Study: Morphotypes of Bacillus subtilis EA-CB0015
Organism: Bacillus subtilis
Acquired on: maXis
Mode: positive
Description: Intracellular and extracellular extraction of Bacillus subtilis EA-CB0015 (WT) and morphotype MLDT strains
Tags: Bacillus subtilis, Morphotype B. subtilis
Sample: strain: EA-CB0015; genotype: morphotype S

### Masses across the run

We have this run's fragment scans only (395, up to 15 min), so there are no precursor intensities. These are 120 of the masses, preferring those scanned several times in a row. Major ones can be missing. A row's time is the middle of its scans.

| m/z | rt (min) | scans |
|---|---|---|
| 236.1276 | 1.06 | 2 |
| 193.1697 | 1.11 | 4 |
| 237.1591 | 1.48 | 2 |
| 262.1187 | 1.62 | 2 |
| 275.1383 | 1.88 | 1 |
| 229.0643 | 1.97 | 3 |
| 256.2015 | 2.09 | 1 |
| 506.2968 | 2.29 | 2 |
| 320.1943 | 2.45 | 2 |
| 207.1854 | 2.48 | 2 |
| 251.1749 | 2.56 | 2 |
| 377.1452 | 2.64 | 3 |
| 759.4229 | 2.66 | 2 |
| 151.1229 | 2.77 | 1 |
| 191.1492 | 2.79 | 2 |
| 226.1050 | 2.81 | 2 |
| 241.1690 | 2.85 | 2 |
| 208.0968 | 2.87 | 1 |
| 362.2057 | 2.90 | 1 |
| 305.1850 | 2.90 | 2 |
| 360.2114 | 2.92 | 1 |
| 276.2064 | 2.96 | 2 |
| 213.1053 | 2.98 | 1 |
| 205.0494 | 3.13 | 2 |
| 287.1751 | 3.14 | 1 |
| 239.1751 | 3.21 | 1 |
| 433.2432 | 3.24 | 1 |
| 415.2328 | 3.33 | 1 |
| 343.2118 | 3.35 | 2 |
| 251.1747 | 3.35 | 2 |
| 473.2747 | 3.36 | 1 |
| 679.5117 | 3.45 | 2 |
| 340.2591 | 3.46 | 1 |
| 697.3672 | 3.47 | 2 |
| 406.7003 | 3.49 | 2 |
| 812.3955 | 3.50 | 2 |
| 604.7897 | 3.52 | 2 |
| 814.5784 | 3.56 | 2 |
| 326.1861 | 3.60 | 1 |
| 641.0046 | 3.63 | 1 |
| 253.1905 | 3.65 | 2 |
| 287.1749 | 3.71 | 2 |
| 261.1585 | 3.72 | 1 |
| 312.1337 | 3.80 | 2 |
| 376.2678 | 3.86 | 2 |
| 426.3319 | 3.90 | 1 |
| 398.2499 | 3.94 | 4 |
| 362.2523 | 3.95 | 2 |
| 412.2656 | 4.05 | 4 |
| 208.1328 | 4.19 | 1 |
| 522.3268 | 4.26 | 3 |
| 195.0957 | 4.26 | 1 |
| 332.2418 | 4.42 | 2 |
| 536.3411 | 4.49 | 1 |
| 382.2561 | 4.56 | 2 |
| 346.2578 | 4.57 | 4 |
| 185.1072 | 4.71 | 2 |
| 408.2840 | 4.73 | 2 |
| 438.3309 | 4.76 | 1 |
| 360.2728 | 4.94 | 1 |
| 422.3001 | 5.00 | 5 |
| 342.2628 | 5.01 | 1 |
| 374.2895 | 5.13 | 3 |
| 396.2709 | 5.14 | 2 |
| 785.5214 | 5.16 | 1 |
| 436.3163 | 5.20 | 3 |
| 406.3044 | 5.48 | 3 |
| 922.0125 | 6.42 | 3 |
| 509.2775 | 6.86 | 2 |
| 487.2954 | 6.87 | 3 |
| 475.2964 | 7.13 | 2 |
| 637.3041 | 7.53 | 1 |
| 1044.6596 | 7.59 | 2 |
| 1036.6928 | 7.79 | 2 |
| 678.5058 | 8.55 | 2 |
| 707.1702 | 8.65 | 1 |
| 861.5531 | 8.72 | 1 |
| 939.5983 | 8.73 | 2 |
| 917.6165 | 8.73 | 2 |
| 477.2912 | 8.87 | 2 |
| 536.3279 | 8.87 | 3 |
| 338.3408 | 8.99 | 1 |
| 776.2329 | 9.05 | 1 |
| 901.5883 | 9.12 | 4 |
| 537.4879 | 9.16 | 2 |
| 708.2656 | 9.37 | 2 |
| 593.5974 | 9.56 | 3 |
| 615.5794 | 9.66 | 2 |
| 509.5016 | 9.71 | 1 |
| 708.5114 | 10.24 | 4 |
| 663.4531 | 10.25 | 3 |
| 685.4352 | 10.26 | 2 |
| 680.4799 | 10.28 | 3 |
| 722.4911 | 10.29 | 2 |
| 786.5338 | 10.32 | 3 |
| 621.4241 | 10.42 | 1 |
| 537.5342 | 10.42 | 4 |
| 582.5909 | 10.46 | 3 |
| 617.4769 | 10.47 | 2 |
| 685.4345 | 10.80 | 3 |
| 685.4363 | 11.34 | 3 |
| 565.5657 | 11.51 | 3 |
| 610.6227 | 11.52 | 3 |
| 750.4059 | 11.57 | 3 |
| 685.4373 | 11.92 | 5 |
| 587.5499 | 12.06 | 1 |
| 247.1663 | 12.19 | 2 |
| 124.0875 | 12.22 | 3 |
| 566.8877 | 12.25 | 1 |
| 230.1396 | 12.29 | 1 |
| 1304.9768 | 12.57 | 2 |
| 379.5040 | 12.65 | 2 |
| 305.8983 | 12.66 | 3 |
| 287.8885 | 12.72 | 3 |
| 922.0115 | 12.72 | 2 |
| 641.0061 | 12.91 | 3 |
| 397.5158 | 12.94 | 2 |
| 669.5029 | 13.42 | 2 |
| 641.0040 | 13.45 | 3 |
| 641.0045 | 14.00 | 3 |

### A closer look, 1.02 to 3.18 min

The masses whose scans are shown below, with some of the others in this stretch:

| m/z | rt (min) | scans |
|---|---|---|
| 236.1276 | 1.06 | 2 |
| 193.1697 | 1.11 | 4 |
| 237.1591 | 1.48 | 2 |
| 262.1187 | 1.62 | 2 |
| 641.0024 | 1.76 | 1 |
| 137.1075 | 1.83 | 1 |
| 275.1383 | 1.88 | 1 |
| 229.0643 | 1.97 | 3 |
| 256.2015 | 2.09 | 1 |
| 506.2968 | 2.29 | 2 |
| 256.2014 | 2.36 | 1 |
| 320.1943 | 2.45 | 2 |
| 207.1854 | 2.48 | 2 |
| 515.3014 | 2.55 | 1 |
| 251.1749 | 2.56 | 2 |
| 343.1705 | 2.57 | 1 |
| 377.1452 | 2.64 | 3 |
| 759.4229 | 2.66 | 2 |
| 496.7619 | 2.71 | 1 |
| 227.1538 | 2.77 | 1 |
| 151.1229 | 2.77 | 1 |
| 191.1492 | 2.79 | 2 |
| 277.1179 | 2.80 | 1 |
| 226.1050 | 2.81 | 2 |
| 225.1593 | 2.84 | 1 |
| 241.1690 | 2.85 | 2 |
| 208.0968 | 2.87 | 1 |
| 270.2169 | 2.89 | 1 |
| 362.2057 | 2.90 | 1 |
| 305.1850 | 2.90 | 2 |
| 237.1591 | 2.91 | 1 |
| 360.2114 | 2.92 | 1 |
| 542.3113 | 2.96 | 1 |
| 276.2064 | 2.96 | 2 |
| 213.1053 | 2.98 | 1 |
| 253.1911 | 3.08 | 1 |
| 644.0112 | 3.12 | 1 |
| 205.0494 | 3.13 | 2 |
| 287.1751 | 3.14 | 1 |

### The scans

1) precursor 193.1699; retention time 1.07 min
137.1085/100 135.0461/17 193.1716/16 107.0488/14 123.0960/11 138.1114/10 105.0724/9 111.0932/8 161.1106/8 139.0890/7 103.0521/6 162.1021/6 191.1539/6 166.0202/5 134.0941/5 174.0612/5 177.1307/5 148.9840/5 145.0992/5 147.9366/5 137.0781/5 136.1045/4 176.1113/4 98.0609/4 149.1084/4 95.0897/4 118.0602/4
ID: Likely formula C12H20N2 ([M+H]+, ion C12H21N2+). A better scan would help confirm this.
Fragment ions: 111.0932: C6H11N2+ (C6H10 lost) | 137.1085: C8H13N2+ (C4H8 lost) | 149.1084: C9H13N2+ (C3H8 lost) | 193.1716: C12H21N2+ (precursor)

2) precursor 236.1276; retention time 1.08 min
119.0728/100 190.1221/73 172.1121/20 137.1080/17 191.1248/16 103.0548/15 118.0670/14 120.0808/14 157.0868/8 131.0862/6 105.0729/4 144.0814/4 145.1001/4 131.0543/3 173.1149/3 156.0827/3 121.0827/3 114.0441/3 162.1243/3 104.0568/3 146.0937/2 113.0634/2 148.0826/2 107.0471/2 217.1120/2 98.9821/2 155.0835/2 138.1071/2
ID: Likely formula C13H17NO3 ([M+H]+, ion C13H18NO3+). Class: Carboxylic acids and derivatives.
Structure candidates for C13H17NO3 [M+H]+, most likely first: 19% CC(=O)C(C)NC(Cc1ccccc1)C(=O)O (in silico) | 81% something else
Fragment ions: 103.0548: C8H7+ | 120.0808: C8H10N+ | 131.0862: C10H11+ | 157.0868: C8H13O3+ (C5H5N lost) | 172.1121: C12H14N+ (CH2O2 + H2O lost) | 190.1221: C12H16NO+ (CH2O2 lost)

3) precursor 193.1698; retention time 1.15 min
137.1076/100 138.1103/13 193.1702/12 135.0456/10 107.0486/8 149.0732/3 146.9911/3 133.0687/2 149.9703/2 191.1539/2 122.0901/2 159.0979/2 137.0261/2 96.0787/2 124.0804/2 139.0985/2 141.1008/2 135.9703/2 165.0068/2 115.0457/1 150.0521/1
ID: Likely formula C12H20N2 ([M+H]+, ion C12H21N2+). A better scan would help confirm this.
Fragment ions: 137.1076: C8H13N2+ (C4H8 lost) | 193.1702: C12H21N2+ (precursor)

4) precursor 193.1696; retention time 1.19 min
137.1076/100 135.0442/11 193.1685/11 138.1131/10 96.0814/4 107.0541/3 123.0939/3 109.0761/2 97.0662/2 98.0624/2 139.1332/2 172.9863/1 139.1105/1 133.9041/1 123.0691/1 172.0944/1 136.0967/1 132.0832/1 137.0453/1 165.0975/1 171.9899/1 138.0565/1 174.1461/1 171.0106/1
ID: The ion is C12H21N2+.
Fragment ions: 96.0814: C6H10N+ (C6H11N lost) | 137.1076: C8H13N2+ (C4H8 lost) | 193.1685: C12H21N2+ (precursor)

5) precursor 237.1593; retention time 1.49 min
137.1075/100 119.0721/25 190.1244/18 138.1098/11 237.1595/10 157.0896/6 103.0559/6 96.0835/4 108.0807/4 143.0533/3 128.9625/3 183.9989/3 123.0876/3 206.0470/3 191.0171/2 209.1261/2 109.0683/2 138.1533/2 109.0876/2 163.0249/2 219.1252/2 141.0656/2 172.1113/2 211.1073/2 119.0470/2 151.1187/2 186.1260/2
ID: Tentative composition C13H21N2O2+.
Fragment ions: 103.0559: C8H7+ | 137.1075: C8H13N2+ | 190.1244: C12H16NO+ (CH5NO lost) | 237.1595: C13H21N2O2+ (precursor)

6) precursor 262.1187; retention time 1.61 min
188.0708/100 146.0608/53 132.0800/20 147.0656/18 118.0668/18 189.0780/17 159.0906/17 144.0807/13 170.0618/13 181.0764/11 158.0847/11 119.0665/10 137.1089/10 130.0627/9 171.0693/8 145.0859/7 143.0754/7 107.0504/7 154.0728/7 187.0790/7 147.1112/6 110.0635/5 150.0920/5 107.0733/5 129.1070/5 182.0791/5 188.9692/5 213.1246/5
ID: Tentatively Glycyl-tryptophan, NCC(=O)NC(Cc1c[nH]c2ccccc12)C(=O)O or a related isomer (C13H15N3O3, [M+H]+).
Fragment ions: 107.0504: C7H7O+ | 118.0668: C8H8N+ | 132.0800: C9H10N+ | 137.1089: C8H13N2+ | 144.0807: C10H10N+ | 145.0859: C7H13O3+ | 146.0608: C9H8NO+ | 150.0920: C9H12NO+ | 170.0618: C11H8NO+ (C2H8N2O2 lost) | 181.0764: C12H9N2+ | 188.0708: C11H10NO2+ (C2H6N2O lost)

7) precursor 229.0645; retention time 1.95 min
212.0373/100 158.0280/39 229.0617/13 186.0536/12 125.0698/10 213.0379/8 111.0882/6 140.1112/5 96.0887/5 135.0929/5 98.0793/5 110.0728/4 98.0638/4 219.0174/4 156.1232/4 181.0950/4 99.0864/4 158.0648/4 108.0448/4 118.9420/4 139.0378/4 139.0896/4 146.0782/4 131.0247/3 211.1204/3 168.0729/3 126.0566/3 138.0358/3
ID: Tentative composition C9H13N2O3S+. The call may need more than this one scan.
Fragment ions: 125.0698: C6H9N2O+ | 135.0929: C8H11N2+ (CH2O3S lost) | 158.0280: C6H8NO2S+ (C3H5NO lost) | 212.0373: C9H10NO3S+ (NH3 lost)

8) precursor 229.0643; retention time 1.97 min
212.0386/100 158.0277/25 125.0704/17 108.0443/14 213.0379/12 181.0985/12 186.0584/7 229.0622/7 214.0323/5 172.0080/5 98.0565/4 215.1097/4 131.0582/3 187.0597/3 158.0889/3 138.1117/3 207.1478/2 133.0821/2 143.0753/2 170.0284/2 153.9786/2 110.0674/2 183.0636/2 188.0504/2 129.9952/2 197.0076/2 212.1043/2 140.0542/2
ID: Likely formula C9H12N2O3S ([M+H]+, ion C9H13N2O3S+).
Fragment ions: 108.0443: C6H6NO+ | 125.0704: C6H9N2O+ | 158.0277: C6H8NO2S+ (C3H5NO lost) | 172.0080: C6H6NO3S+ (C3H7N lost) | 181.0985: C9H13N2O2+ (OS lost) | 186.0584: C8H12NO2S+ (HNCO lost) | 212.0386: C9H10NO3S+ (NH3 lost) | 229.0622: C9H13N2O3S+ (precursor)

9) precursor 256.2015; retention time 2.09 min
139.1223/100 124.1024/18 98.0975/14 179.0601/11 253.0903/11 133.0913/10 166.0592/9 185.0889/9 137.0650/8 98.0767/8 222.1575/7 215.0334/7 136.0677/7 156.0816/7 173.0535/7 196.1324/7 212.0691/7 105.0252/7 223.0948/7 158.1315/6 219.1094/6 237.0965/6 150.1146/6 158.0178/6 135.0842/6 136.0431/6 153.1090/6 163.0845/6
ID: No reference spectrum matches. Formula: undetermined. Small ions: 98.0975 C6H12N+.

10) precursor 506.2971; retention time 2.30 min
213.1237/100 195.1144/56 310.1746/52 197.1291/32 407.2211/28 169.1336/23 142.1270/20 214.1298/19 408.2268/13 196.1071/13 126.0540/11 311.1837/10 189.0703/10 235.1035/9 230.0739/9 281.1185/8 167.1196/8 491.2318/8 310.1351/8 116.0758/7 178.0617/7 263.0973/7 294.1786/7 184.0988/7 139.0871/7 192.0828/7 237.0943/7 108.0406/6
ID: Tentative composition C25H40N5O6+.
Fragment ions: 139.0871: C7H11N2O+ | 167.1196: C9H15N2O+ | 169.1336: C9H17N2O+ | 178.0617: C8H8N3O2+ | 184.0988: C9H14NO3+ | 189.0703: C15H9+ | 192.0828: C14H10N+ | 195.1144: C10H15N2O2+ | 196.1071: C9H14N3O2+ | 197.1291: C10H17N2O2+ | 213.1237: C10H17N2O3+ | 235.1035: C7H15N4O5+ | 263.0973: C8H15N4O6+ | 294.1786: C10H24N5O5+ | 311.1837: C17H27O5+ | 407.2211: C21H31N2O6+ (C4H9N3 lost)

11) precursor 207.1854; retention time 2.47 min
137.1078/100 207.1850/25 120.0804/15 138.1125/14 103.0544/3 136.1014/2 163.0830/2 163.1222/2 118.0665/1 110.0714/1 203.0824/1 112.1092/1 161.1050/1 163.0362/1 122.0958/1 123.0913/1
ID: Likely formula C13H22N2 ([M+H]+, ion C13H23N2+).
Fragment ions: 120.0804: C8H10N+ (C5H13N lost) | 137.1078: C8H13N2+ (C5H10 lost) | 207.1850: C13H23N2+ (precursor)

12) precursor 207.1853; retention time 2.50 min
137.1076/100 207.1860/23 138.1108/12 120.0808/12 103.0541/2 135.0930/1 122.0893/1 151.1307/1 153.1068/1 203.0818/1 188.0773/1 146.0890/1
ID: Likely formula C13H22N2 ([M+H]+, ion C13H23N2+).
Fragment ions: 120.0808: C8H10N+ (C5H13N lost) | 137.1076: C8H13N2+ (C5H10 lost) | 207.1860: C13H23N2+ (precursor)

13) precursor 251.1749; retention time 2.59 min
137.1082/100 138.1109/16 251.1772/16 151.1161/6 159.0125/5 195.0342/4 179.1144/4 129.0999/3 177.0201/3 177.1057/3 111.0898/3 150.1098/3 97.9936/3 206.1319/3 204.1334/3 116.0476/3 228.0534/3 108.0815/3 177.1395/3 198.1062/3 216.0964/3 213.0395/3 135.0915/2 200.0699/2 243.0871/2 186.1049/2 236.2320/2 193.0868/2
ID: Likely formula C14H22N2O2 ([M+H]+, ion C14H23N2O2+).
Fragment ions: 137.1082: C8H13N2+ | 251.1772: C14H23N2O2+ (precursor)

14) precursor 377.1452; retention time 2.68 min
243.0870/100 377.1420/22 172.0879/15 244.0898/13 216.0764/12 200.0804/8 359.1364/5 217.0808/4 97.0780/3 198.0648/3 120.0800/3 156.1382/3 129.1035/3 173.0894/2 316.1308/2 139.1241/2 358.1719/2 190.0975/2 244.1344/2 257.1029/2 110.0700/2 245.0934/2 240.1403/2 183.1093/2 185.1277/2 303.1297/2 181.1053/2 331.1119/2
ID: C17H20N4O6, seen as [M+H]+; assigned to Riboflavin, Cc1cc2nc3c(=O)[nH]c(=O)nc-3n(CC(O)C(O)C(O)CO)c2cc1C. Class: Pteridines and derivatives.
Structure candidates for C17H20N4O6 [M+H]+, most likely first: 92% Riboflavin, Cc1cc2nc3c(=O)[nH]c(=O)nc-3n(CC(O)C(O)C(O)CO)c2cc1C | 8% something else
Fragment ions: 172.0879: C10H10N3+ | 216.0764: C11H10N3O2+ | 359.1364: C17H19N4O5+ (H2O lost)

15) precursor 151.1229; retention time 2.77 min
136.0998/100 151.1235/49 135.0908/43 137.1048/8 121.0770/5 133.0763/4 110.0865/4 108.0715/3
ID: The ion is C9H15N2+.
Fragment ions: 121.0770: C7H9N2+ (C2H6 lost) | 135.0908: C8H11N2+ (CH4 lost) | 151.1235: C9H15N2+ (precursor)

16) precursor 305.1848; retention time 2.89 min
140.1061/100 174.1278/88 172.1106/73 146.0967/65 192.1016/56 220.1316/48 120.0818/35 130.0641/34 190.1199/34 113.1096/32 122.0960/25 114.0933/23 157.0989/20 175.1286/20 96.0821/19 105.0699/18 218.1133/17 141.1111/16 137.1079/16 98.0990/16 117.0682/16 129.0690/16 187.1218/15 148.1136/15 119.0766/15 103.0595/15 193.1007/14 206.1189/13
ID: C17H25N2O3+ fits the precursor's mass; [M+H]+ of C17H24N2O3. Structure not assigned.
Fragment ions: 96.0821: C6H10N+ | 105.0699: C8H9+ | 120.0818: C8H10N+ | 122.0960: C8H12N+ | 129.0690: C10H9+ | 130.0641: C9H8N+ | 137.1079: C8H13N2+ | 140.1061: C8H14NO+ | 146.0967: C10H12N+ | 148.1136: C10H14N+ | 157.0989: C7H13N2O2+ | 174.1278: C12H16N+ | 187.1218: C12H15N2+ | 192.1016: C11H14NO2+ | 193.1007: C15H13+ | 206.1189: C12H16NO2+ (C5H9NO lost)

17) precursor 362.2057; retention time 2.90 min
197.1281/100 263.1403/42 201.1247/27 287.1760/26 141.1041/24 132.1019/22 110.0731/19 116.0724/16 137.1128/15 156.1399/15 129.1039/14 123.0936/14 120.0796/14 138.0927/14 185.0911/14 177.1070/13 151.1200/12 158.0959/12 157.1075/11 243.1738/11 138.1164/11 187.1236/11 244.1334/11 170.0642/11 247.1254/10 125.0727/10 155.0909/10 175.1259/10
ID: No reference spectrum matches. Formula: undetermined. Precursor loses C2H5NO2 to 287.1760. Small ions: 156.1399 C9H18NO+, 138.0927 C8H12NO+, 129.1039 C6H13N2O+, 125.0727 C6H9N2O+.

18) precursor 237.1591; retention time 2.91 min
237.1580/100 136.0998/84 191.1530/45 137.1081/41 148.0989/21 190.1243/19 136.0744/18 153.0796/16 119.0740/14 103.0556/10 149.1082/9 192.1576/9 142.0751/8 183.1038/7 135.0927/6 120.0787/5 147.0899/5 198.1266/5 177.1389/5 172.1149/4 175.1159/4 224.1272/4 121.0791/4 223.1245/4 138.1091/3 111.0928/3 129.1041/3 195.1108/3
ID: Likely formula C13H20N2O2 ([M+H]+, ion C13H21N2O2+). Class: Carboxylic acids and derivatives.
Fragment ions: 103.0556: C8H7+ | 135.0927: C8H11N2+ | 137.1081: C8H13N2+ | 149.1082: C9H13N2+ (C4H8O2 lost) | 177.1389: C11H17N2+ (C2H4O2 lost) | 190.1243: C12H16NO+ (CH5NO lost) | 237.1580: C13H21N2O2+ (precursor)

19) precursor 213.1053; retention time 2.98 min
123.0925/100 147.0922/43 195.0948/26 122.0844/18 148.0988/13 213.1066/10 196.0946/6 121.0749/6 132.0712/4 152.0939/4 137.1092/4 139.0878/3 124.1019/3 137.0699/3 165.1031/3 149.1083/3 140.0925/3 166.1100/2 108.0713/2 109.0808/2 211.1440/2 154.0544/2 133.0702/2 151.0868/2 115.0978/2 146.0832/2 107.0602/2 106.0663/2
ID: Likely formula C10H16N2OS ([M+H]+, ion C10H17N2OS+). Class: Diazines.
Fragment ions: 121.0749: C7H9N2+ (C3H8OS lost) | 123.0925: C7H11N2+ (C3H6OS lost) | 147.0922: C9H11N2+ | 195.0948: C10H15N2S+ (H2O lost) | 213.1066: C10H17N2OS+ (precursor)

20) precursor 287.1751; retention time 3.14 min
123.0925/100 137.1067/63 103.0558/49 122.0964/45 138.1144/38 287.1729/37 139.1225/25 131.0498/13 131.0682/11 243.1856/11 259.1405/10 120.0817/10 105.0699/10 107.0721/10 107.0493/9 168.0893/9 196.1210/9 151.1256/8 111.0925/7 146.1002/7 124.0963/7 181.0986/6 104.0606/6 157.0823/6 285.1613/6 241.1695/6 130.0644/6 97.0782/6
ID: Likely formula C17H22N2O2 ([M+H]+, ion C17H23N2O2+). Class: Carboxylic acids and derivatives.
Fragment ions: 103.0558: C8H7+ | 105.0699: C8H9+ | 107.0493: C7H7O+ | 111.0925: C6H11N2+ | 120.0817: C8H10N+ | 122.0964: C8H12N+ | 123.0925: C7H11N2+ | 130.0644: C9H8N+ | 131.0498: C9H7O+ | 137.1067: C8H13N2+ | 139.1225: C8H15N2+ | 181.0986: C9H13N2O2+ | 241.1695: C16H21N2+ (CH2O2 lost) | 243.1856: C16H23N2+ (CO2 lost) | 287.1729: C17H23N2O2+ (precursor)

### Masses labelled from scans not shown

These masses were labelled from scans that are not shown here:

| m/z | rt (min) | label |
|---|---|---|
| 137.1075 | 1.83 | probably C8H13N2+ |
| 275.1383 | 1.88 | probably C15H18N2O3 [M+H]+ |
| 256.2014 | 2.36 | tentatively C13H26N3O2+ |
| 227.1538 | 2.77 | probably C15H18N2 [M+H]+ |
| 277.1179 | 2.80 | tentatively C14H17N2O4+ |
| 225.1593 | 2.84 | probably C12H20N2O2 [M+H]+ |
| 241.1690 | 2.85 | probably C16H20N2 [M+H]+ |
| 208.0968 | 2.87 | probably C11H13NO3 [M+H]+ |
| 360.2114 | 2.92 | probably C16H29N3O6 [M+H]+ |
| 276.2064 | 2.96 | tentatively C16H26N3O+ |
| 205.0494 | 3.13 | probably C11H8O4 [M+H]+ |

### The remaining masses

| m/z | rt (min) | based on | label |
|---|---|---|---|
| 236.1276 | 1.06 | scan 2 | probably C13H17NO3 [M+H]+ |
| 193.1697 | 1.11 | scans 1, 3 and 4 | probably C12H20N2 [M+H]+ |
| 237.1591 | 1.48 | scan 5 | tentatively C13H21N2O2+ |
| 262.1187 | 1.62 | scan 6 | tentatively Glycyl-tryptophan or an isomer, C13H15N3O3 [M+H]+ |
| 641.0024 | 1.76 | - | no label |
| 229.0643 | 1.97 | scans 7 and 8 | probably C9H12N2O3S [M+H]+ |
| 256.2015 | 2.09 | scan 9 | no label |
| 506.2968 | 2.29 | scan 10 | tentatively C25H40N5O6+ |
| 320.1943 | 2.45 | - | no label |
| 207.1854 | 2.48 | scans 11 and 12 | probably C13H22N2 [M+H]+ |
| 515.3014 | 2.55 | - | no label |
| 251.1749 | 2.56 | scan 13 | probably C14H22N2O2 [M+H]+ |
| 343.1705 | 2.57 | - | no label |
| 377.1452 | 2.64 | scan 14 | Riboflavin, C17H20N4O6 [M+H]+ |
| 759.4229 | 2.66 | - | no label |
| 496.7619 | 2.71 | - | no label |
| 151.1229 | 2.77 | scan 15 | C9H15N2+ |
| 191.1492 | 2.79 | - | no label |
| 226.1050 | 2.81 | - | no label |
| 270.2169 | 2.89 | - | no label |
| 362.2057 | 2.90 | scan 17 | no label |
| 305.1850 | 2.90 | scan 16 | probably C17H24N2O3 [M+H]+ |
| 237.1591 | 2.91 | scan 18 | probably C13H20N2O2 [M+H]+ |
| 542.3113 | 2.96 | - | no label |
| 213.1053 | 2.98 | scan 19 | probably C10H16N2OS [M+H]+ |
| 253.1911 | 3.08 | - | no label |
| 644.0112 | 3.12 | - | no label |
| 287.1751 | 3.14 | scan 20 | probably C17H22N2O2 [M+H]+ |